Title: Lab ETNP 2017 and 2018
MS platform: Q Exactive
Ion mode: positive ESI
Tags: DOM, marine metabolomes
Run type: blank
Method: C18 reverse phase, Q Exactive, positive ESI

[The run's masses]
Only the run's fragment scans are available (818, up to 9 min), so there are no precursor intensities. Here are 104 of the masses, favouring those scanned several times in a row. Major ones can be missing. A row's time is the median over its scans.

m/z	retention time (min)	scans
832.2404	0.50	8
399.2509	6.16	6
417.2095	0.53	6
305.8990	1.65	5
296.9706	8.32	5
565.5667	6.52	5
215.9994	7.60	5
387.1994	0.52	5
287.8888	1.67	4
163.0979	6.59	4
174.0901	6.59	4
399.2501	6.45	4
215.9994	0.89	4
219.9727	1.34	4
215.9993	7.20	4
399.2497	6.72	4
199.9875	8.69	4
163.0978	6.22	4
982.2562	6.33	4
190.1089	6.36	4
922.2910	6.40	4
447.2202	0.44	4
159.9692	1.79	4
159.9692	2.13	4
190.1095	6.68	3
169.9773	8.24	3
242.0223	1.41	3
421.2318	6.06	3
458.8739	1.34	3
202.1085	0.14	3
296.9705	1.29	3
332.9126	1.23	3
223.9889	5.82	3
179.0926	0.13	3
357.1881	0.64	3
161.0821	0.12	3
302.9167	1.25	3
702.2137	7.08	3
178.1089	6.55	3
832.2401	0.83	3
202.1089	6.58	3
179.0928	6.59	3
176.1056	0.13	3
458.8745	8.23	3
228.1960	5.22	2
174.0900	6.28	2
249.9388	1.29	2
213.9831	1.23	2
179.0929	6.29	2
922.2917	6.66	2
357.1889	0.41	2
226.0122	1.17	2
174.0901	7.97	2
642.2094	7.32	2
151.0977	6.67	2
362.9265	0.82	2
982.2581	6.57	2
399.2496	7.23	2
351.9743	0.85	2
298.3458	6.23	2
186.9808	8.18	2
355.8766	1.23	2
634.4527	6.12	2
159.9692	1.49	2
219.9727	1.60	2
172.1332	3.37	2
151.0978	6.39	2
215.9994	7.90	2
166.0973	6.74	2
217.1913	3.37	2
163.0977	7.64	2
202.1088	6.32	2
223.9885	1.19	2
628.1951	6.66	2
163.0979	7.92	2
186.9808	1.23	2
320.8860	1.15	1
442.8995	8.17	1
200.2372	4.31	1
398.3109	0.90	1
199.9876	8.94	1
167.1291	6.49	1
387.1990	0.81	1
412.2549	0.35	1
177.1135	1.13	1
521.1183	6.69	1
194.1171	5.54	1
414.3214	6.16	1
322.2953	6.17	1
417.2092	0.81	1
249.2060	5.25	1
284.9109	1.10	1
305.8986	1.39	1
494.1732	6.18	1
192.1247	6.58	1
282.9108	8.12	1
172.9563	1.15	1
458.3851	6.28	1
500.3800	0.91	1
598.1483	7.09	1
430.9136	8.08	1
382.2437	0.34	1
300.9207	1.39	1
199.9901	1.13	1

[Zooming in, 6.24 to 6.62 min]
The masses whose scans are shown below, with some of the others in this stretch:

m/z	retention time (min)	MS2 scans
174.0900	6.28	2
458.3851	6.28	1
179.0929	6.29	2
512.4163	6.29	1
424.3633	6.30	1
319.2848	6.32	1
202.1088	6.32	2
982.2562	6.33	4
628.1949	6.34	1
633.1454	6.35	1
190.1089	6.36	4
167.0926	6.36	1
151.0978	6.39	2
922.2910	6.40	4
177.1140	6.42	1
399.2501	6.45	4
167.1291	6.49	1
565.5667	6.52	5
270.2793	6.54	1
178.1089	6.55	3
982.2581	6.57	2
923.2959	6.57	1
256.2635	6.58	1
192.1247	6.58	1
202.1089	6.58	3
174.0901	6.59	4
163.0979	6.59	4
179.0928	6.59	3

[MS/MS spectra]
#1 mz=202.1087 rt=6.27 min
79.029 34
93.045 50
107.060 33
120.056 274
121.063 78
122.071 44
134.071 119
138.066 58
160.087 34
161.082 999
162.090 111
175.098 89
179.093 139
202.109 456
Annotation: Ion formula C10H12N5+; adduct and structure open. (p = 0.99).
Peak formulas, by exact mass:
  93.045 C5H5N2+
  120.056 C6H6N3+
  122.071 C6H8N3+
  134.071 C7H8N3+
  161.082 C8H9N4+
  162.090 C8H10N4+•
  175.098 C9H11N4+
  202.109 C10H12N5+ (precursor)

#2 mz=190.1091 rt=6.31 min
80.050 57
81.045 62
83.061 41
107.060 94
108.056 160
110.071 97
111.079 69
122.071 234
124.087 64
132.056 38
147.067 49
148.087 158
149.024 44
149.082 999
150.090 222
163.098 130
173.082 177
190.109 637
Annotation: Ion formula C9H12N5+; adduct and structure open. (p = 0.99).
Peak formulas, by exact mass:
  80.050 C5H6N+
  81.045 C4H5N2+
  83.061 C4H7N2+
  107.060 C6H7N2+
  108.056 C5H6N3+
  110.071 C5H8N3+
  122.071 C6H8N3+
  124.087 C6H10N3+
  147.067 C7H7N4+
  148.087 C8H10N3+
  149.082 C7H9N4+
  150.090 C7H10N4+•
  163.098 C8H11N4+
  173.082 C9H9N4+
  190.109 C9H12N5+ (precursor)

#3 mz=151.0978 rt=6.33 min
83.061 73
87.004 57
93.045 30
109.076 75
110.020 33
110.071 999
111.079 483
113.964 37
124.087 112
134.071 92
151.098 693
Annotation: Ion formula C7H11N4+; adduct and structure open. May be an in-source fragment. (p = 0.99).
Peak formulas, by exact mass:
  83.061 C4H7N2+
  109.076 C6H9N2+
  110.071 C5H8N3+
  124.087 C6H10N3+
  134.071 C7H8N3+
  151.098 C7H11N4+ (precursor)

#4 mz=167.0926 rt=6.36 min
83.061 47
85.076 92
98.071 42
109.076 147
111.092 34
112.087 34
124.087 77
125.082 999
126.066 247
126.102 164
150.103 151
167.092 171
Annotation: Likely formula C7H10N4O ([M+H]+, ion C7H11N4O+). (p = 0.89). Likely class: Organonitrogen compounds.
Structure candidates for C7H10N4O [M+H]+, most likely first:
  CC(=O)Nc1nc(C)nc(C)n1 (in silico) (0.09)
  CC(=O)Nc1nnc(C)c(C)n1 (in silico) (0.05)
  N-(4-amino-2-methylpyrimidin-5-yl)acetamide, CC(=O)Nc1cnc(C)nc1N (0.04)
  not listed (0.82)
Peak formulas, by exact mass:
  83.061 C4H7N2+
  85.076 C4H9N2+
  98.071 C4H8N3+
  109.076 C6H9N2+
  124.087 C6H10N3+
  125.082 C5H9N4+
  126.066 C5H8N3O+
  167.092 C7H11N4O+ (precursor)

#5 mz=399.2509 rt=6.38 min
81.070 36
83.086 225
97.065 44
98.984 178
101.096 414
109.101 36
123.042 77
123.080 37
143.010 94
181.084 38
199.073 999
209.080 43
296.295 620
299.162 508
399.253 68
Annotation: C18H39O7P, seen as [M+H]+; assigned to Tri(butoxyethyl)phosphate, CCCCOCCOP(=O)(OCCOCCCC)OCCOCCCC. (p = 0.91). Likely class: Organic phosphoric acids and derivatives.
Structure candidates for C18H39O7P [M+H]+, most likely first:
  Tri(butoxyethyl)phosphate, CCCCOCCOP(=O)(OCCOCCCC)OCCOCCCC (0.91)
  not listed (0.09)
Peak formulas, by exact mass:
  83.086 C6H11+
  97.065 C6H9O+
  98.984 H4O4P+
  101.096 C6H13O+ from *CCOCCCC
  143.010 C2H8O5P+
  199.073 C6H16O5P+
  299.162 C12H28O6P+ from *OP(=O)(OCCOCCCC)OCCOCCCC
  399.253 C18H40O7P+ (precursor)

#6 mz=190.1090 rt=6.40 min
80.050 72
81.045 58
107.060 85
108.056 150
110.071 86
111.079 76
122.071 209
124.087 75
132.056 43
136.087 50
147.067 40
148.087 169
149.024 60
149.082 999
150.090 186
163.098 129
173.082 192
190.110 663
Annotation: Ion formula C9H12N5+; adduct and structure open. (p = 0.99).
Peak formulas, by exact mass:
  80.050 C5H6N+
  81.045 C4H5N2+
  107.060 C6H7N2+
  108.056 C5H6N3+
  110.071 C5H8N3+
  122.071 C6H8N3+
  124.087 C6H10N3+
  132.056 C7H6N3+
  136.087 C7H10N3+
  148.087 C8H10N3+
  149.082 C7H9N4+
  150.090 C7H10N4+•
  163.098 C8H11N4+
  173.082 C9H9N4+
  190.110 C9H12N5+ (precursor)

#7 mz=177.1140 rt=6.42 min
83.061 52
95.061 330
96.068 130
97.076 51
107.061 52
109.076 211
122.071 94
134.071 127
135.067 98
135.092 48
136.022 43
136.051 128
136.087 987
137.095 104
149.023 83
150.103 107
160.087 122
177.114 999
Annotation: Ion formula C9H13N4+; adduct and structure open. (p = 1.00).
Peak formulas, by exact mass:
  83.061 C4H7N2+
  95.061 C5H7N2+
  97.076 C5H9N2+
  107.061 C6H7N2+
  109.076 C6H9N2+
  122.071 C6H8N3+
  134.071 C7H8N3+
  135.067 C6H7N4+
  135.092 C8H11N2+
  136.087 C7H10N3+
  137.095 C7H11N3+•
  150.103 C8H12N3+
  160.087 C9H10N3+
  177.114 C9H13N4+ (precursor)

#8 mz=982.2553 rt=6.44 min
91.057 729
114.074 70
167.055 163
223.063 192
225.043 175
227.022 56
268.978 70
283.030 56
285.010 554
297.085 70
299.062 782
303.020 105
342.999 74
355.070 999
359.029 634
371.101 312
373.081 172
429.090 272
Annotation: Reads as siloxane background ion. (p = 0.95)

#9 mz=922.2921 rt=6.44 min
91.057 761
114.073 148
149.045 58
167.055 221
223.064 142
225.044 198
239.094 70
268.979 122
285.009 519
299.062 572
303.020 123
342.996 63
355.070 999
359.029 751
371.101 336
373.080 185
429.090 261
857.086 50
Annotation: Reads as siloxane background ion. (p = 0.95)

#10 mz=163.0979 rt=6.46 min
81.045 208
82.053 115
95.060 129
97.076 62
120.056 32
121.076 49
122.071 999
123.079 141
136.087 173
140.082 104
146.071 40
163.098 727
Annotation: Ion formula C8H11N4+; adduct and structure open. (p = 1.00).
Peak formulas, by exact mass:
  81.045 C4H5N2+
  95.060 C5H7N2+
  97.076 C5H9N2+
  121.076 C7H9N2+
  122.071 C6H8N3+
  123.079 C6H9N3+•
  136.087 C7H10N3+
  146.071 C8H8N3+
  163.098 C8H11N4+ (precursor)

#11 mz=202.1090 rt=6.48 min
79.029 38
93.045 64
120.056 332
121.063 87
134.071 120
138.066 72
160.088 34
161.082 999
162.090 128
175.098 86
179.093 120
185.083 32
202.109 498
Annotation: Ion formula C10H12N5+; adduct and structure open. (p = 0.99).
Peak formulas, by exact mass:
  93.045 C5H5N2+
  120.056 C6H6N3+
  134.071 C7H8N3+
  161.082 C8H9N4+
  162.090 C8H10N4+•
  175.098 C9H11N4+
  202.109 C10H12N5+ (precursor)

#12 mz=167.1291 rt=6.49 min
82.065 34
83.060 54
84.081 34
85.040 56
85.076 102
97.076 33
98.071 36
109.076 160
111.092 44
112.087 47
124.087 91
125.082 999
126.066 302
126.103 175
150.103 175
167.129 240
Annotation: Likely formula C8H14N4 ([M+H]+, ion C8H15N4+). (p = 0.88).
Peak formulas, by exact mass:
  83.060 C4H7N2+
  85.076 C4H9N2+
  109.076 C6H9N2+
  111.092 C6H11N2+
  112.087 C5H10N3+
  124.087 C6H10N3+
  125.082 C5H9N4+
  126.103 C6H12N3+
  150.103 C8H12N3+
  167.129 C8H15N4+ (precursor)

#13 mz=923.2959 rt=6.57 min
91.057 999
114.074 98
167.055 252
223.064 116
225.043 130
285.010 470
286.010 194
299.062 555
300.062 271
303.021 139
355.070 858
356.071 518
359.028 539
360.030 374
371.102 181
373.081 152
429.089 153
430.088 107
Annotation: Reads as siloxane background ion. (p = 0.95)

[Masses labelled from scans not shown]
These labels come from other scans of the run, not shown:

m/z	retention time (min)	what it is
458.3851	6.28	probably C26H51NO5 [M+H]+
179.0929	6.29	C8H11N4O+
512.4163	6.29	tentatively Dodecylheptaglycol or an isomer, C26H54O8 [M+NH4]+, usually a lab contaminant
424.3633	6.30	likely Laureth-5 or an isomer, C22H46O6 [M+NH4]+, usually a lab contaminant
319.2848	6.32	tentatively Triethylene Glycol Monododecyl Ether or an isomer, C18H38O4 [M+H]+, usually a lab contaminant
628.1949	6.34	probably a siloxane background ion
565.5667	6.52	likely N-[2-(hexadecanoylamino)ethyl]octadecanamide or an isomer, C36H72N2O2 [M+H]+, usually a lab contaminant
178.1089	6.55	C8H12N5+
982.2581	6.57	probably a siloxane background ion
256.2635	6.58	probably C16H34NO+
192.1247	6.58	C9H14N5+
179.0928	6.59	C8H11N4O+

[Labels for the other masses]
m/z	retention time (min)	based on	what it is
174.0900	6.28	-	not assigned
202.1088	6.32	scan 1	C10H12N5+
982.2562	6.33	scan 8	probably a siloxane background ion
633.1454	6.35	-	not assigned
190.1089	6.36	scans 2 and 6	C9H12N5+
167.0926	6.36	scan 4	probably C7H10N4O [M+H]+
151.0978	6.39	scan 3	C7H11N4+
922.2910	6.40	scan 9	probably a siloxane background ion
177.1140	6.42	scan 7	C9H13N4+
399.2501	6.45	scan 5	Tri(butoxyethyl)phosphate, C18H39O7P [M+H]+, usually a lab contaminant
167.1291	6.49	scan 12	probably C8H14N4 [M+H]+
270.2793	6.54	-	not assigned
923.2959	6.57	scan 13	probably a siloxane background ion
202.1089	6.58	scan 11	C10H12N5+
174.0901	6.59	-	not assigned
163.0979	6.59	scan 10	C8H11N4+